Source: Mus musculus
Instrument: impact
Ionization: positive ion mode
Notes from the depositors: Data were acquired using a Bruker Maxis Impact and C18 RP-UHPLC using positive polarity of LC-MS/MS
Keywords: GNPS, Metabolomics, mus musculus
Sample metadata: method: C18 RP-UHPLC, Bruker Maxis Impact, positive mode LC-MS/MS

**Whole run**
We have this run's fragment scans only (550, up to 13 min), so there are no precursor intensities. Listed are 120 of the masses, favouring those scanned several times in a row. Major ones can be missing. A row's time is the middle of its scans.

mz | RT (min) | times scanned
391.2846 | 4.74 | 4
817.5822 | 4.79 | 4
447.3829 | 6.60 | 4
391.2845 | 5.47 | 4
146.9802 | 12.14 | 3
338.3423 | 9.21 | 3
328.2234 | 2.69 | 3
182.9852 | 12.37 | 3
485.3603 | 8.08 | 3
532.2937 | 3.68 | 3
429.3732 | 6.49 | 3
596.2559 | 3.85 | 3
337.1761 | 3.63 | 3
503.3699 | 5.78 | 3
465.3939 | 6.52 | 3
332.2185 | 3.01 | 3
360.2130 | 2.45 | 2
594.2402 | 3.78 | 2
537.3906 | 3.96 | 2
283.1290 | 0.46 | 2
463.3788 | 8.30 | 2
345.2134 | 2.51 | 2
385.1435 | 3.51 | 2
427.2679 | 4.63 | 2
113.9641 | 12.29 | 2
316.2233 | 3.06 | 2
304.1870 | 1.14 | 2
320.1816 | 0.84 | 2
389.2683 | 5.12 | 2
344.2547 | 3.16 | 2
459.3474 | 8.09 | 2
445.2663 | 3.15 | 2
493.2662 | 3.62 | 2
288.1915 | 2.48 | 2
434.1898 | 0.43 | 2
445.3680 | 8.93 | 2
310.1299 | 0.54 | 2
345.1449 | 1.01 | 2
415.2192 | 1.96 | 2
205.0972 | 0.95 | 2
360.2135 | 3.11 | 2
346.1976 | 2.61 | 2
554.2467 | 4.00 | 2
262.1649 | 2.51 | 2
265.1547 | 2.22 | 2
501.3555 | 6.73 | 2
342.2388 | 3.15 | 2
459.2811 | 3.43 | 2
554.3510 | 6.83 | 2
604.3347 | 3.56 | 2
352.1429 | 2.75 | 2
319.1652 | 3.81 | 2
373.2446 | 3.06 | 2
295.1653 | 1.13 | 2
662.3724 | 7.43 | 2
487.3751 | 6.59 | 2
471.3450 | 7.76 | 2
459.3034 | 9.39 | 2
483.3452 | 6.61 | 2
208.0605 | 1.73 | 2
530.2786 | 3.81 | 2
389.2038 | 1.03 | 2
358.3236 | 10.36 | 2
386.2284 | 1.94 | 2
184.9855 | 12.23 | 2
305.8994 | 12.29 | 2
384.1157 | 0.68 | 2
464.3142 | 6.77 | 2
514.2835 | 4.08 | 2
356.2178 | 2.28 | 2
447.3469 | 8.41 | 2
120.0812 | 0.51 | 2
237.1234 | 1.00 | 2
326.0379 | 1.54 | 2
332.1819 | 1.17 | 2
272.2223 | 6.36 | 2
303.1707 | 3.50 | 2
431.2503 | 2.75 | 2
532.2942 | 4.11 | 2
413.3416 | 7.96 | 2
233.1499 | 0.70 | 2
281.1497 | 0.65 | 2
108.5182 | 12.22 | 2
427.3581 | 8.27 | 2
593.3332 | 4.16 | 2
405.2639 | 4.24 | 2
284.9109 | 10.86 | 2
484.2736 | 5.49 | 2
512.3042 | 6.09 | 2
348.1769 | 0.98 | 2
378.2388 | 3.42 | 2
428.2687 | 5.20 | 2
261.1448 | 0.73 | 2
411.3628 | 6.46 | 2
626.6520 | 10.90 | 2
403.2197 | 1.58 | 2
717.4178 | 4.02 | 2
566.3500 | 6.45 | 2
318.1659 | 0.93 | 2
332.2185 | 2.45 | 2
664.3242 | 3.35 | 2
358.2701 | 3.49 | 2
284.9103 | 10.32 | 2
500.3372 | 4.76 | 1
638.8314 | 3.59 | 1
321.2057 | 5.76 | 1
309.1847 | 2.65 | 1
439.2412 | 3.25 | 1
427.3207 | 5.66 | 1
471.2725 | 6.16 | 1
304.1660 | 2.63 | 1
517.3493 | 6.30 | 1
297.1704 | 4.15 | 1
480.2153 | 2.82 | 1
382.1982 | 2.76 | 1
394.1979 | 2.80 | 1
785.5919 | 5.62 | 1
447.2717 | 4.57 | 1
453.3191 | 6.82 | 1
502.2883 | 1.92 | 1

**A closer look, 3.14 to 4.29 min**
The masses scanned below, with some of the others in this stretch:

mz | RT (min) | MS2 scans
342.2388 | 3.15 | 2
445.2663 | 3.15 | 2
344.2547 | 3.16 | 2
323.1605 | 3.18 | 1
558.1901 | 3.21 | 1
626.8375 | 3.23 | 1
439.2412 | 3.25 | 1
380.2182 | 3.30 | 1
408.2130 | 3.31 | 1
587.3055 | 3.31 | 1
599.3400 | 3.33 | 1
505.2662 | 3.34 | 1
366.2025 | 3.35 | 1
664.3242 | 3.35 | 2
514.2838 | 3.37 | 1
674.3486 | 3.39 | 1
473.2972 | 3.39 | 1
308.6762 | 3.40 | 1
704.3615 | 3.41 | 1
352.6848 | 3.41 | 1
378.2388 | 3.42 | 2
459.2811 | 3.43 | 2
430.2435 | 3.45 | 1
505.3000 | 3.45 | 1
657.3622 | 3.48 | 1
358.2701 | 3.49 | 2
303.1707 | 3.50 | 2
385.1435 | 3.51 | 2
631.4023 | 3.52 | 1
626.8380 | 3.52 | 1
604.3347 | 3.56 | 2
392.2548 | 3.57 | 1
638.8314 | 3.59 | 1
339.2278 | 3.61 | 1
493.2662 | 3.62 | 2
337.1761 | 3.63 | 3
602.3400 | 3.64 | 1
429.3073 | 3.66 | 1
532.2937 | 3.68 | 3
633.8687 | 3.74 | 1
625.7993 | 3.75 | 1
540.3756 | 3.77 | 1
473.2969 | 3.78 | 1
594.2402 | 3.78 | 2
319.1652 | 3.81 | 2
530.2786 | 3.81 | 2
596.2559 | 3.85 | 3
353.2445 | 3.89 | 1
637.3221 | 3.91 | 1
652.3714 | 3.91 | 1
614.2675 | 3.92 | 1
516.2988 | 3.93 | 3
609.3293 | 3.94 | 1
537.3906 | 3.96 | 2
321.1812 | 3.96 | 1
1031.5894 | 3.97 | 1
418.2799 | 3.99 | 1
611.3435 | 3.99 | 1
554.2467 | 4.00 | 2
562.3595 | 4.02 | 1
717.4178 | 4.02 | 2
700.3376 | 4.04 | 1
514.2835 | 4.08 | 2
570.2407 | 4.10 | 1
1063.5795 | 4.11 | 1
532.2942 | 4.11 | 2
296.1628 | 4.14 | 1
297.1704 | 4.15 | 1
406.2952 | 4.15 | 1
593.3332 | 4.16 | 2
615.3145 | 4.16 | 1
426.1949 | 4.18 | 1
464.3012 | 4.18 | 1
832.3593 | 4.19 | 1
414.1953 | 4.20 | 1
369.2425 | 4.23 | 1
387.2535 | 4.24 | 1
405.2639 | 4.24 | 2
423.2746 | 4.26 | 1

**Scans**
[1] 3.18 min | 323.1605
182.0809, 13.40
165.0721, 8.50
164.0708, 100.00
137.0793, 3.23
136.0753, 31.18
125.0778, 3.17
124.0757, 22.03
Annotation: Best ion formula, uncertain: C16H23N2O5+. Estimated probability 0.51.
Annotated peaks:
m/z 124.0757 C7H10NO+ (loss of C9H13NO4)
m/z 136.0753 C8H10NO+ (loss of C8H13NO4)
m/z 164.0708 C9H10NO2+ (loss of C7H13NO3)
m/z 182.0809 C9H12NO3+ (loss of C7H11NO2)

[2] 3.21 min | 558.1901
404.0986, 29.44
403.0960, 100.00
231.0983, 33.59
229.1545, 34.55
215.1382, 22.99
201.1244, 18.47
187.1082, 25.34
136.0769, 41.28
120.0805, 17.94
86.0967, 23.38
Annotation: By mass alone: 120.0805 C8H10N+, 86.0967 C5H12N+. No confident formula. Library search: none.

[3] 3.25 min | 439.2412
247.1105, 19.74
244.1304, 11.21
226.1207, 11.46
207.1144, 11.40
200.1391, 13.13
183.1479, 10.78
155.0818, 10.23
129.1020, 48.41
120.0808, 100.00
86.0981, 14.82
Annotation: By mass alone: 155.0818 C7H11N2O2+, 120.0808 C8H10N+. No confident formula. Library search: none.

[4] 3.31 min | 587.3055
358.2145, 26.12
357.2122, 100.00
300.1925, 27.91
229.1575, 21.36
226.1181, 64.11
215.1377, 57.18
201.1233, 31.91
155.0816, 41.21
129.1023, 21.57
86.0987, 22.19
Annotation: By mass alone: 155.0816 C7H11N2O2+, 129.1023 C6H13N2O+. No confident formula. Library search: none.

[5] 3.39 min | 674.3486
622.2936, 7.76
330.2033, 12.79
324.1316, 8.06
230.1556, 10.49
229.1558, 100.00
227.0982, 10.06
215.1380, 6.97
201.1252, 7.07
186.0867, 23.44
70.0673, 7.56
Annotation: No confident formula. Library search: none.

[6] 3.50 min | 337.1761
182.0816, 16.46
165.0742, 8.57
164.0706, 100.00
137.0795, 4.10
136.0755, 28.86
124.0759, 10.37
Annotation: Best ion formula, uncertain: C17H25N2O5+. Estimated probability 0.54.
Annotated peaks:
m/z 124.0759 C7H10NO+
m/z 136.0755 C8H10NO+
m/z 164.0706 C9H10NO2+ (loss of C8H15NO3)
m/z 182.0816 C9H12NO3+ (loss of C8H13NO2)

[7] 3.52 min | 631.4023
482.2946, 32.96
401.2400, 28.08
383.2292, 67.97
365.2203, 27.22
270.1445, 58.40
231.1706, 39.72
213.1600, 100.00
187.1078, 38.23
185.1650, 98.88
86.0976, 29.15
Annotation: [M+H]+ of C29H54N6O9; a weak lead is CC(C)CC(N)C(=O)NC(C(=O)NC(C(=O)NC(C(=O)NC(CO)C(=O)NC(CC(C)C)C(=O)O)C(C)C)C(C)O)C(C)C or something close to it. Estimated probability 0.51.
Annotated peaks:
m/z 185.1650 C10H21N2O+
m/z 187.1078 C8H15N2O3+
m/z 213.1600 C11H21N2O2+
m/z 231.1706 C11H23N2O3+
m/z 270.1445 C12H20N3O4+
m/z 365.2203 C20H31NO5+•
m/z 401.2400 C18H33N4O6+

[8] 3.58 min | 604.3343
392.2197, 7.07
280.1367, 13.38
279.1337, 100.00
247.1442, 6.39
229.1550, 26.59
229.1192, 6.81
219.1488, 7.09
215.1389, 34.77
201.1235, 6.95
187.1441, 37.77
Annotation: Best ion formula, uncertain: C30H46N5O8+. Estimated probability 0.56.
Annotated peaks:
m/z 187.1441 C9H19N2O2+
m/z 201.1235 C9H17N2O3+
m/z 215.1389 C10H19N2O3+
m/z 219.1488 C13H19N2O+
m/z 229.1192 C10H17N2O4+
m/z 229.1550 C11H21N2O3+
m/z 247.1442 C14H19N2O2+
m/z 279.1337 C14H19N2O4+

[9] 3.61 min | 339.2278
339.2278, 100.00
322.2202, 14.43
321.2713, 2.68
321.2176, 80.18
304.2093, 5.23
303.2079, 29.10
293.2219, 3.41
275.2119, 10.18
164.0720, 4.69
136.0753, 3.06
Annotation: C18H31N2O4+; most likely C18H30N2O4 as [M+H]+. No structure assigned. Estimated probability 0.87. Class: Fatty Acyls.
Annotated peaks:
m/z 275.2119 C17H27N2O+ (loss of CH2O2 + H2O)
m/z 293.2219 C17H29N2O2+ (loss of CH2O2)
m/z 303.2079 C18H27N2O2+ (loss of 2 H2O)
m/z 321.2176 C18H29N2O3+ (loss of H2O)
m/z 339.2278 precursor

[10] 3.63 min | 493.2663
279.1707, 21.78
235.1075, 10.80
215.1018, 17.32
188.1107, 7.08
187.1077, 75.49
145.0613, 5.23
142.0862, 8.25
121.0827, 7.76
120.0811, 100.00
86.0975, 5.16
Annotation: C24H37N4O7+; most likely C24H36N4O7 as [M+H]+. No structure assigned. Estimated probability 0.98. Class: Polypeptides.
Chance of each structure for C24H36N4O7 [M+H]+:
CC(C)CC(NC(=O)C(Cc1ccccc1)NC(=O)C(NC(=O)C(N)CC(=O)O)C(C)C)C(=O)O (in silico) (7%)
CCC(C)C(NC(=O)C(Cc1ccccc1)NC(=O)C(NC(=O)C(N)CC(=O)O)C(C)C)C(=O)O (in silico) (3%)
none of these (90%)
Annotated peaks:
m/z 86.0975 C5H12N+
m/z 120.0811 C8H10N+
m/z 142.0862 C7H12NO2+
m/z 145.0613 C5H9N2O3+
m/z 187.1077 C8H15N2O3+
m/z 215.1018 C9H15N2O4+
m/z 235.1075 C12H15N2O3+
m/z 279.1707 C15H23N2O3+

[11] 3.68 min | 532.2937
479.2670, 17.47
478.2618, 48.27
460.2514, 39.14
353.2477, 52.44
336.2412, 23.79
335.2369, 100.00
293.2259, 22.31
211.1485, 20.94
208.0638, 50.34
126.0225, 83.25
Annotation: C26H46NO8S+; most likely C26H45NO8S as [M+H]+. No structure assigned. Estimated probability 0.94. Class: Steroids and steroid derivatives.
Chance of each structure for C26H45NO8S [M+H]+:
CC(CCC(=O)NCCS(=O)(=O)O)C1CCC2(O)C3C(O)CC4CC(O)CC(O)C4(C)C3CCC12C (4%)
CC(CCC(=O)NCCS(=O)(=O)O)C1CCC2C3C(O)C(O)C4CC(O)CCC4(C)C3CC(O)C12C (in silico) (3%)
CC(CCC(=O)NCCS(=O)(=O)O)C1C(O)CC2C3C(O)C(O)C4CC(O)CCC4(C)C3CCC21C (in silico) (3%)
none of these (90%)
Annotated peaks:
m/z 126.0225 C2H8NO3S+
m/z 208.0638 C7H14NO4S+
m/z 211.1485 C16H19+
m/z 335.2369 C24H31O+
m/z 353.2477 C24H33O2+
m/z 460.2514 C26H38NO4S+
m/z 478.2618 C26H40NO5S+ (loss of 3 H2O)

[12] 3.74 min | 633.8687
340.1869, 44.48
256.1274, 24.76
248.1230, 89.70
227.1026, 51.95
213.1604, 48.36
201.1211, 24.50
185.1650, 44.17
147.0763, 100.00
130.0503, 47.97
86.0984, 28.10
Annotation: By mass alone: 147.0763 C5H11N2O3+, 130.0503 C5H8NO3+. No confident formula. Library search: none.

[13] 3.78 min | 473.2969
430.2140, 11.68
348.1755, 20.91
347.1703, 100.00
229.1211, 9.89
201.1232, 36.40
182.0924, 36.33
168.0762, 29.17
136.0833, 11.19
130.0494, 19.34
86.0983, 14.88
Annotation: C22H41N4O7+; most likely C22H40N4O7 as [M+H]+. No structure assigned. A better scan would help confirm this. Estimated probability 0.78.
Annotated peaks:
m/z 130.0494 C5H8NO3+
m/z 168.0762 C7H10N3O2+
m/z 182.0924 C8H12N3O2+
m/z 201.1232 C9H17N2O3+
m/z 347.1703 C14H25N3O7+•

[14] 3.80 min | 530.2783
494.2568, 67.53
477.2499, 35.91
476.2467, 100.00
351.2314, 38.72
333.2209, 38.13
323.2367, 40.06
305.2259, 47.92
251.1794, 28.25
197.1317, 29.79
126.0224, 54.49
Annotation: C26H44NO8S+; most likely C26H43NO8S as [M+H]+. No structure assigned. Estimated probability 0.72. Class: Steroids and steroid derivatives.
Chance of each structure for C26H43NO8S [M+H]+:
CC(C=CC(=O)NCCS(=O)(=O)O)C1CCC2C3C(O)C(O)C4CC(O)CCC4(C)C3CC(O)C12C (21%)
CC(CC(O)C(=O)NCCS(=O)(=O)O)C1C=CC2C3C(O)CC4CC(O)CCC4(C)C3CC(O)C12C (in silico) (8%)
none of these (71%)
Annotated peaks:
m/z 126.0224 C2H8NO3S+
m/z 197.1317 C15H17+
m/z 251.1794 C19H23+
m/z 305.2259 C23H29+
m/z 323.2367 C23H31O+
m/z 333.2209 C24H29O+
m/z 351.2314 C24H31O2+
m/z 476.2467 C26H38NO5S+ (loss of 3 H2O)
m/z 494.2568 C26H40NO6S+ (loss of 2 H2O)

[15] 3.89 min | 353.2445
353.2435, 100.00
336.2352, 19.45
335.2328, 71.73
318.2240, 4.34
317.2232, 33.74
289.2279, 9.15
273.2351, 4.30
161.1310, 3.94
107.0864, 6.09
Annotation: C19H33N2O4+; most likely C19H32N2O4 as [M+H]+. No structure assigned. Estimated probability 0.96. Class: Fatty Acyls.
Annotated peaks:
m/z 107.0864 C8H11+
m/z 289.2279 C18H29N2O+ (loss of CH2O2 + H2O)
m/z 317.2232 C19H29N2O2+ (loss of 2 H2O)
m/z 335.2328 C19H31N2O3+ (loss of H2O)
m/z 353.2435 precursor

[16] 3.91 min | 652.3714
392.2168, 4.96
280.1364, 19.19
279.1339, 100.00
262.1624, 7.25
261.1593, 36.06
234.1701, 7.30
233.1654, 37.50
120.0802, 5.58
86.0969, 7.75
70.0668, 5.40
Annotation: Composition C35H50N5O7+; not identified further. Another ion of the same compound would help confirm this. Estimated probability 0.95.
Annotated peaks:
m/z 86.0969 C5H12N+
m/z 120.0802 C8H10N+
m/z 233.1654 C14H21N2O+
m/z 261.1593 C15H21N2O2+
m/z 279.1339 C14H19N2O4+
m/z 392.2168 C20H30N3O5+

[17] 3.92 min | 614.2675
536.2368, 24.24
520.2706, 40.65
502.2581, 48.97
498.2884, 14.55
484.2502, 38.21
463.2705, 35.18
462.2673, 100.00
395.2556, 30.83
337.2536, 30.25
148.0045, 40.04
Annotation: No confident formula. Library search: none.

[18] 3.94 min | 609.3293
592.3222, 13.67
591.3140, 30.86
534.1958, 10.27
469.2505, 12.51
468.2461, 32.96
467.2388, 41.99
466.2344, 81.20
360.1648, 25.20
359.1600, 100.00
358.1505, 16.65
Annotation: C33H45N4O7+; most likely C33H44N4O7 as [M+H]+. No structure assigned. Estimated probability 0.97. Class: Tetrapyrroles and derivatives.
Annotated peaks:
m/z 359.1600 C19H23N2O5+
m/z 466.2344 C26H32N3O5+ (loss of C7H13NO2)

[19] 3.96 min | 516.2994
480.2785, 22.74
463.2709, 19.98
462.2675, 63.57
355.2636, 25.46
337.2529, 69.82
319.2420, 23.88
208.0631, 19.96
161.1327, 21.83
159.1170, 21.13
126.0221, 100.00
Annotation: C26H46NO7S+; most likely C26H45NO7S as [M+H]+. No structure assigned. Estimated probability 0.99. Class: Steroids and steroid derivatives.
Annotated peaks:
m/z 126.0221 C2H8NO3S+
m/z 159.1170 C12H15+
m/z 161.1327 C12H17+
m/z 208.0631 C7H14NO4S+
m/z 319.2420 C24H31+
m/z 337.2529 C24H33O+
m/z 355.2636 C24H35O2+
m/z 462.2675 C26H40NO4S+ (loss of 3 H2O)
m/z 480.2785 C26H42NO5S+ (loss of 2 H2O)

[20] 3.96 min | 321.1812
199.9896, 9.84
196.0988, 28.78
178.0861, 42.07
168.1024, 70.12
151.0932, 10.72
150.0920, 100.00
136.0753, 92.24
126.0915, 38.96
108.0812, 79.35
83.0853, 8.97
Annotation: C17H25N2O4+; most likely C17H24N2O4 as [M+H]+. No structure assigned. Estimated probability 0.89.
Annotated peaks:
m/z 83.0853 C6H11+
m/z 108.0812 C7H10N+
m/z 126.0915 C7H12NO+ (loss of C10H13NO3)
m/z 136.0753 C8H10NO+ (loss of C9H15NO3)
m/z 150.0920 C9H12NO+ (loss of C8H13NO3)
m/z 168.1024 C9H14NO2+ (loss of C8H11NO2)
m/z 178.0861 C10H12NO2+ (loss of C7H13NO2)

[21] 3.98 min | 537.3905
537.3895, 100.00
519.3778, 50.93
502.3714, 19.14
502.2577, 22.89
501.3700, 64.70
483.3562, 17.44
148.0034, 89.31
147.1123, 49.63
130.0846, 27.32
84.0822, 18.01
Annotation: C30H53N2O6+; most likely C30H52N2O6 as [M+H]+. No structure assigned. Estimated probability 0.94.
Chance of each structure for C30H52N2O6 [M+H]+:
Lys-CA, CC(CCC(=O)NC(CCCCN)C(=O)O)C1CCC2C3C(O)CC4CC(O)CCC4(C)C3CC(O)C12C (15%)
none of these (85%)
Annotated peaks:
m/z 147.1123 C6H15N2O2+
m/z 483.3562 C27H49NO6+•
m/z 501.3700 C30H49N2O4+ (loss of 2 H2O)
m/z 519.3778 C30H51N2O5+ (loss of H2O)
m/z 537.3895 precursor

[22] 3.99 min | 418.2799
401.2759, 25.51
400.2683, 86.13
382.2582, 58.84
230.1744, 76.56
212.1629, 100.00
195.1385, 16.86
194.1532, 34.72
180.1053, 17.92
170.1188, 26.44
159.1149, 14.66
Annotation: C21H40NO7+; most likely C21H39NO7 as [M+H]+. No structure assigned. Estimated probability 0.90.
Annotated peaks:
m/z 194.1532 C12H20NO+
m/z 195.1385 C12H19O2+
m/z 230.1744 C12H24NO3+ (loss of C9H16O4)
m/z 382.2582 C21H36NO5+ (loss of 2 H2O)
m/z 400.2683 C21H38NO6+ (loss of H2O)

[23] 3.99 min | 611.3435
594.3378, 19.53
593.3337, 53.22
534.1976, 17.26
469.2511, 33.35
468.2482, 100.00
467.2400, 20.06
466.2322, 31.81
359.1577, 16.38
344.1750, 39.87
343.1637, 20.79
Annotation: C33H47N4O7+; most likely C33H46N4O7 as [M+H]+. No structure assigned. Estimated probability 0.94.
Chance of each structure for C33H46N4O7 [M+H]+:
CCC1C(C=C2NC(Cc3[nH]c(CC4NC(=O)C(C(C)O)=C4C)c(C)c3CCC(=O)O)=C(CCC(=O)O)C2C)NC(=O)C1C (6%)
CC=C1C(O)NC(Cc2[nH]c(C=c3[nH]c(=C(O)C4NC(=O)C(C)C4CC)c(C)c3CCC(=O)O)c(CCC(=O)O)c2C)C1C (6%)
none of these (88%)
Annotated peaks:
m/z 343.1637 C16H25NO7+•
m/z 344.1750 C22H22N3O+
m/z 359.1577 C14H23N4O7+
m/z 466.2322 C26H32N3O5+ (loss of C7H15NO2)
m/z 467.2400 C26H33N3O5+•
m/z 468.2482 C26H34N3O5+ (loss of C7H13NO2)
m/z 593.3337 C33H45N4O6+ (loss of H2O)

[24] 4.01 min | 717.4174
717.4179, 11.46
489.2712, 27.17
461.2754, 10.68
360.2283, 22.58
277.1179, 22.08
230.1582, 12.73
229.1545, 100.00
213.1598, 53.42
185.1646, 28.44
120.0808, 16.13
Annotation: C36H57N6O9+; most likely C36H56N6O9 as [M+H]+. No structure assigned. Estimated probability 0.99.
Annotated peaks:
m/z 120.0808 C8H10N+
m/z 185.1646 C10H21N2O+
m/z 213.1598 C11H21N2O2+
m/z 229.1545 C11H21N2O3+
m/z 277.1179 C14H17N2O4+
m/z 360.2283 C20H30N3O3+
m/z 489.2712 C25H37N4O6+
m/z 717.4179 precursor

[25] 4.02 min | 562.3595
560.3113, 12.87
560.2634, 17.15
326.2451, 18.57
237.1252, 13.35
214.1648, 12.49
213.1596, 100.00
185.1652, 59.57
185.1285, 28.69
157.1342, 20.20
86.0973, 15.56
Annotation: C29H48N5O6+; most likely C29H47N5O6 as [M+H]+. No structure assigned. Estimated probability 0.96. Class: Polypeptides.
Annotated peaks:
m/z 86.0973 C5H12N+
m/z 157.1342 C8H17N2O+
m/z 185.1285 C9H17N2O2+
m/z 185.1652 C10H21N2O+
m/z 213.1596 C11H21N2O2+

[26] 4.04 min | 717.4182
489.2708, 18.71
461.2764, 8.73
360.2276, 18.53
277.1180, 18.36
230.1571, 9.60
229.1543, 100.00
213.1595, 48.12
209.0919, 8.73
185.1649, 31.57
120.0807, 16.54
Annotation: C36H57N6O9+; most likely C36H56N6O9 as [M+H]+. No structure assigned. Estimated probability 0.99.
Annotated peaks:
m/z 120.0807 C8H10N+
m/z 185.1649 C10H21N2O+
m/z 209.0919 C10H13N2O3+
m/z 213.1595 C11H21N2O2+
m/z 229.1543 C11H21N2O3+
m/z 277.1180 C14H17N2O4+
m/z 360.2276 C20H30N3O3+
m/z 489.2708 C25H37N4O6+

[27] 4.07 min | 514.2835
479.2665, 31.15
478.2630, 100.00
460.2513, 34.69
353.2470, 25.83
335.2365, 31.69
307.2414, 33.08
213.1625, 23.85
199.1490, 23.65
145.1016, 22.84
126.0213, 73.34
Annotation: Composition C26H44NO7S+; not identified further. Estimated probability 0.95. Class: Steroids and steroid derivatives.
Annotated peaks:
m/z 126.0213 C2H8NO3S+
m/z 145.1016 C11H13+
m/z 199.1490 C15H19+
m/z 307.2414 C23H31+
m/z 335.2365 C24H31O+
m/z 353.2470 C24H33O2+
m/z 460.2513 C26H38NO4S+ (loss of 3 H2O)
m/z 478.2630 C26H40NO5S+ (loss of 2 H2O)

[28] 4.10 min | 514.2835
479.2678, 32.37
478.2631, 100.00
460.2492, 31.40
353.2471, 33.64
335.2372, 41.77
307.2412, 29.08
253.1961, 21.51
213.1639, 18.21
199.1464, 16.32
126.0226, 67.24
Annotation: Composition C26H44NO7S+; not identified further. Estimated probability 1.00. Class: Steroids and steroid derivatives.
Annotated peaks:
m/z 126.0226 C2H8NO3S+
m/z 213.1639 C16H21+
m/z 253.1961 C19H25+
m/z 307.2412 C23H31+
m/z 335.2372 C24H31O+
m/z 353.2471 C24H33O2+
m/z 460.2492 C23H40O7S+•
m/z 478.2631 C26H40NO5S+ (loss of 2 H2O)

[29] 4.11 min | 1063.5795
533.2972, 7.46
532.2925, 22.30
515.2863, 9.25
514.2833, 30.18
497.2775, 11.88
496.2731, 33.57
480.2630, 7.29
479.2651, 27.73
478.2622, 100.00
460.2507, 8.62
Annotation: Best ion formula, uncertain: C52H91N2O16S2+. Estimated probability 0.66.
Annotated peaks:
m/z 460.2507 C26H38NO4S+
m/z 478.2622 C26H40NO5S+
m/z 480.2630 C22H42NO8S+
m/z 496.2731 C26H42NO6S+

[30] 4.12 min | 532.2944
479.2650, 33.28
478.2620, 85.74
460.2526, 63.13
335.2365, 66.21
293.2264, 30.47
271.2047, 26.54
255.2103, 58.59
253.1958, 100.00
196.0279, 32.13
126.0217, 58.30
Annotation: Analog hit: (((3a,7a,12a)-3,7,12-trihydroxy-24-oxocholan-22-en-24-yl)amino)ethanesulfonic acid | CC(C=CC(=O)NCCS(=O)(=O)O)C1CCC2C3C(O)CC4CC(O)CCC4(C)C3CC(O)C12C | [M+H]+ | delta +18.0106 | +H2O. That gives C26H46NO8S+. The link is tentative.
Annotated peaks:
m/z 126.0217 C2H8NO3S+
m/z 253.1958 C19H25+
m/z 335.2365 C24H31O+
m/z 460.2526 C26H38NO4S+
m/z 478.2620 C26H40NO5S+ (loss of 3 H2O)

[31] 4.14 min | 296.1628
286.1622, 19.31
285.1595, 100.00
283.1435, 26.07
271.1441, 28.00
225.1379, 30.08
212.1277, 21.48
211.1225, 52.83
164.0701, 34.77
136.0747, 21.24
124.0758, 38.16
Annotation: By mass alone: 124.0758 C7H10NO+. No confident formula. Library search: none.

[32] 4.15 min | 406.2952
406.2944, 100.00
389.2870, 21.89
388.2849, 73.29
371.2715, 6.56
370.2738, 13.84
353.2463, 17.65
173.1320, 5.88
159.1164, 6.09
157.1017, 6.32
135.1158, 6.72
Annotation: C24H40NO4+; most likely C24H39NO4 as [M+H]+. No structure assigned. Estimated probability 0.75. Class: Steroids and steroid derivatives.
Chance of each structure for C24H39NO4 [M+H]+:
CC(CCC(=O)O)C1CCC2C3C(=NO)CC4CC(O)CCC4(C)C3CCC12C (13%)
CC(CCC(=O)O)C1CCC2C3NC(=O)CC4CC(O)CCC4(C)C3CCC12C (10%)
CC(CCC(=O)O)C1CCC2C3CCC4CC(O)CCC4(C)C3CC(=O)NC12C (6%)
CC(CCC(=O)O)C1CCC2C3C(N)C(=O)C4CC(O)CCC4(C)C3CCC12C (in silico) (6%)
CC(CCC(=O)O)C1CCC2C1(C)CCC1C3(C)CCC(O)CC3CC(=O)C12N (4%)
none of these (61%)
Annotated peaks:
m/z 157.1017 C12H13+
m/z 159.1164 C12H15+
m/z 173.1320 C13H17+
m/z 353.2463 C24H33O2+ (loss of 2 H2O + NH3)
m/z 370.2738 C24H36NO2+ (loss of 2 H2O)
m/z 388.2849 C24H38NO3+ (loss of H2O)
m/z 406.2944 precursor

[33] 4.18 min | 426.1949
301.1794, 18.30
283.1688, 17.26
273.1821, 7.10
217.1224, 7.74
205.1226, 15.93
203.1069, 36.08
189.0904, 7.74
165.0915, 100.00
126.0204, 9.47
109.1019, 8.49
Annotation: Composition C21H32NO6S+; not identified further. Estimated probability 0.90.
Annotated peaks:
m/z 109.1019 C8H13+
m/z 165.0915 C10H13O2+
m/z 189.0904 C12H13O2+
m/z 203.1069 C13H15O2+
m/z 205.1226 C13H17O2+
m/z 217.1224 C14H17O2+
m/z 283.1688 C19H23O2+
m/z 301.1794 C19H25O3+ (loss of C2H7NO3S)

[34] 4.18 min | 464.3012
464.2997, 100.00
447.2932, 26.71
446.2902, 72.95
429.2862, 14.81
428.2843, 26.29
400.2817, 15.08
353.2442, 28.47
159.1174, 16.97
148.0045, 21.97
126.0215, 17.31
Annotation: Composition C26H42NO6+; not identified further.

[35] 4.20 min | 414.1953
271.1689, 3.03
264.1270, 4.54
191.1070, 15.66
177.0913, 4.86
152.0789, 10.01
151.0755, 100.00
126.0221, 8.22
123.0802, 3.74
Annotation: Composition C20H32NO6S+; not identified further. Estimated probability 0.97. Class: Benzopyrans.
Annotated peaks:
m/z 126.0221 C2H8NO3S+
m/z 151.0755 C9H11O2+
m/z 177.0913 C11H13O2+
m/z 191.1070 C12H15O2+
m/z 264.1270 C11H22NO4S+ (loss of C9H10O2)

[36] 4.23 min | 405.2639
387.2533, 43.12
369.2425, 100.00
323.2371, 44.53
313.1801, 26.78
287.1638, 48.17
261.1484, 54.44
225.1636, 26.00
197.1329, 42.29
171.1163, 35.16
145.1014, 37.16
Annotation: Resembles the [M+H-2H2O]+ spectrum of 3alpha,6beta,7beta,12alpha-Tetrahydroxy-5beta-cholan-24-oic Acid (CC(CCC(=O)O)C1CCC2C3C(O)C(O)C4CC(O)CCC4(C)C3CC(O)C12C, m/z 389.2686); the precursor differs by +O. Ion formula C24H37O5+. Treat the relationship as a lead only.
Annotated peaks:
m/z 145.1014 C11H13+
m/z 171.1163 C13H15+
m/z 197.1329 C15H17+
m/z 225.1636 C17H21+ (loss of C7H16O5)
m/z 261.1484 C16H21O3+ (loss of C8H16O2)
m/z 323.2371 C23H31O+
m/z 369.2425 C24H33O3+ (loss of 2 H2O)
m/z 387.2533 C24H35O4+ (loss of H2O)

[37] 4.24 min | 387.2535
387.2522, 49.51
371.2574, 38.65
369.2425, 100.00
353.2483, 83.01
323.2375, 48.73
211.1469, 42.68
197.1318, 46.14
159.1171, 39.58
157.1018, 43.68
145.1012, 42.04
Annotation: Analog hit: 3-alpha-7-beta-12-keto | CC(CCC(=O)O)C1CCC2C3C(O)CC4CC(O)CCC4(C)C3CC(=O)C12C | [M+H-2H2O]+ | delta +15.9949 | +O. That gives C24H35O4+. Treat the relationship as a lead only.
Annotated peaks:
m/z 145.1012 C11H13+
m/z 157.1018 C12H13+
m/z 159.1171 C12H15+
m/z 197.1318 C15H17+ (loss of C9H18O4)
m/z 323.2375 C23H31O+ (loss of CH2O2 + H2O)
m/z 369.2425 C24H33O3+ (loss of H2O)
m/z 387.2522 precursor

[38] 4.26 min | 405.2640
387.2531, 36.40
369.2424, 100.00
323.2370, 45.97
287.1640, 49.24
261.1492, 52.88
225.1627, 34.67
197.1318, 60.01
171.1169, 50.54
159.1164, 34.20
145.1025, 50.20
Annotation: Composition C24H37O5+; not identified further. Estimated probability 1.00. Class: Steroids and steroid derivatives.
Chance of each structure:
CC(CCC(=O)O)C1CCC2C3C(=CC(=O)C12C)C1(C)CCC(O)CC1CC3O as [M+H]+ (10%)
CC(CC(O)C(=O)O)C1CCC2C3C(=O)CC4CC(O)CCC4(C)C3CC(O)C12C as [M+H-H2O]+ (in silico) (10%)
none of these (80%)
Annotated peaks:
m/z 159.1164 C12H15+
m/z 171.1169 C13H15+
m/z 197.1318 C15H17+
m/z 261.1492 C16H21O3+ (loss of C8H16O2)
m/z 287.1640 C18H23O3+ (loss of C6H14O2)
m/z 323.2370 C23H31O+
m/z 369.2424 C24H33O3+ (loss of 2 H2O)
m/z 387.2531 C24H35O4+ (loss of H2O)

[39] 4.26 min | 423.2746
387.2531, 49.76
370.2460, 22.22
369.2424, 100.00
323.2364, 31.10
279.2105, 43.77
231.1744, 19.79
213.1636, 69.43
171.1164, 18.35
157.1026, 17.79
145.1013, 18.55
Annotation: Composition C24H39O6+; not identified further. Estimated probability 0.98. Class: Steroids and steroid derivatives.
Annotated peaks:
m/z 145.1013 C11H13+
m/z 171.1164 C13H15+
m/z 213.1636 C16H21+
m/z 231.1744 C16H23O+ (loss of C8H16O5)
m/z 279.2105 C21H27+
m/z 323.2364 C23H31O+
m/z 369.2424 C24H33O3+ (loss of 3 H2O)
m/z 387.2531 C24H35O4+ (loss of 2 H2O)

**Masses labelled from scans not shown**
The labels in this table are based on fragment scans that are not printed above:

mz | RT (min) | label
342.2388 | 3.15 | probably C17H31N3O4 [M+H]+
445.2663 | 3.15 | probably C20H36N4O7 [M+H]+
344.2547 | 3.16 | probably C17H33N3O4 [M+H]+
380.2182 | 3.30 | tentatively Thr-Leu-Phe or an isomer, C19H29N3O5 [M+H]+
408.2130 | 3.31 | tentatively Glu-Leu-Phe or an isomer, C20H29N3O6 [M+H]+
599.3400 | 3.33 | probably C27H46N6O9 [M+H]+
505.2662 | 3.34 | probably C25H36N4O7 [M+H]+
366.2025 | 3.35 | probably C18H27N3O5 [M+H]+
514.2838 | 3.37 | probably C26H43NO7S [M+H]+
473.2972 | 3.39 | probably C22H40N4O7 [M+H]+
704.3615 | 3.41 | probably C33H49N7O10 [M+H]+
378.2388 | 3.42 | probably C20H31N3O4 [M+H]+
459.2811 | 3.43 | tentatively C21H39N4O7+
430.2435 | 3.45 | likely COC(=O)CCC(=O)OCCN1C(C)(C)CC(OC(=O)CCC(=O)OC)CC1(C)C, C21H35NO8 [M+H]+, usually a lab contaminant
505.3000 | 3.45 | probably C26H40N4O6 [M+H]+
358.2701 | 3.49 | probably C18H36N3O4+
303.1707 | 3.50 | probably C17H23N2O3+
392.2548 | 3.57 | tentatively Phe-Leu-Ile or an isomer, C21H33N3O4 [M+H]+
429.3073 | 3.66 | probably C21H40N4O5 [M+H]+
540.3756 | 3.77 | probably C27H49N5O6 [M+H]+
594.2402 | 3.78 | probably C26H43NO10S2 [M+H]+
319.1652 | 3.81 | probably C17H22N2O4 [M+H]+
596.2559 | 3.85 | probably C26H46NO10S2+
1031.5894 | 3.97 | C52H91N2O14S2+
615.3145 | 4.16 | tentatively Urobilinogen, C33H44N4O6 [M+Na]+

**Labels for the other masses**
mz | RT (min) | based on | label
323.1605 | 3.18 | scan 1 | tentatively C16H23N2O5+
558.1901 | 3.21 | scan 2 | unlabelled
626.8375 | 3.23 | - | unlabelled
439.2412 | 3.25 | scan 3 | unlabelled
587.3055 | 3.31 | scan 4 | unlabelled
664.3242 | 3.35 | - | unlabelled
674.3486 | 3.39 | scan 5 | unlabelled
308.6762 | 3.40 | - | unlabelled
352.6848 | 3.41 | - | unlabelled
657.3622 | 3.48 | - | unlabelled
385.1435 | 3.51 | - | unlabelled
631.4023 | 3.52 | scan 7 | tentatively CC(C)CC(N)C(=O)NC(C(=O)NC(C(=O)NC(C(=O)NC(CO)C(=O)NC(CC(C)C)C(=O)O)C(C)C)C(C)O)C(C)C or an isomer, C29H54N6O9 [M+H]+
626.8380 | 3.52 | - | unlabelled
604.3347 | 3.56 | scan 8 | tentatively C30H46N5O8+
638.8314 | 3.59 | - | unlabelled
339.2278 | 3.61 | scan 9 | probably C18H30N2O4 [M+H]+
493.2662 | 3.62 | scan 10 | probably C24H36N4O7 [M+H]+
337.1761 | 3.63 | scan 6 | tentatively C17H25N2O5+
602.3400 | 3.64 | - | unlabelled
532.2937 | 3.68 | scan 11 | probably C26H45NO8S [M+H]+
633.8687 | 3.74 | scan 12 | unlabelled
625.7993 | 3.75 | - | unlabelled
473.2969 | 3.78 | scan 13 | probably C22H40N4O7 [M+H]+
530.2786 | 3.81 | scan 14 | probably C26H43NO8S [M+H]+
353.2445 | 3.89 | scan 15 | probably C19H32N2O4 [M+H]+
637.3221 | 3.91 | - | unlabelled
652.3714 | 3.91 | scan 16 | probably C35H50N5O7+
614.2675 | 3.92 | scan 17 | unlabelled
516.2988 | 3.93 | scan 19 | probably C26H45NO7S [M+H]+
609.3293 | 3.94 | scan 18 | probably C33H44N4O7 [M+H]+
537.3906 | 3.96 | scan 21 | probably C30H52N2O6 [M+H]+
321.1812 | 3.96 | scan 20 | probably C17H24N2O4 [M+H]+
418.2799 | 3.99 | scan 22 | probably C21H39NO7 [M+H]+
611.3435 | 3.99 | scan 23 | probably C33H46N4O7 [M+H]+
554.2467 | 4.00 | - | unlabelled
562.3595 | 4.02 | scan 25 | probably C29H47N5O6 [M+H]+
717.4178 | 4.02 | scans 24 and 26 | probably C36H56N6O9 [M+H]+
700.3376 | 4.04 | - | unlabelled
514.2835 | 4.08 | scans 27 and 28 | C26H44NO7S+
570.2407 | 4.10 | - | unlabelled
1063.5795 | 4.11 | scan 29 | tentatively C52H91N2O16S2+
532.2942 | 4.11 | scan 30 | C26H46NO8S+
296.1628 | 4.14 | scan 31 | unlabelled
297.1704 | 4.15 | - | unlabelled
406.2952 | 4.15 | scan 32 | probably C24H39NO4 [M+H]+
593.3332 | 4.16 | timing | probably [M+H]+ of the molecule that gives 615.3145 (tentatively Urobilinogen)
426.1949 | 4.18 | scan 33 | C21H32NO6S+
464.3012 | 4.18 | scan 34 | probably C26H42NO6+
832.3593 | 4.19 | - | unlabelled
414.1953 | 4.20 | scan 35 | C20H32NO6S+
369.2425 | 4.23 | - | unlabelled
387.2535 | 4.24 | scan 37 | C24H35O4+
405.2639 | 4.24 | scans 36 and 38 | C24H37O5+
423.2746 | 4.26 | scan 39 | C24H39O6+

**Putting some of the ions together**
- At 4.16 min, 2 masses probably come from one molecule, tentatively Urobilinogen (C33H44N4O6): 615.3145 [M+Na]+ and 593.3332 [M+H]+.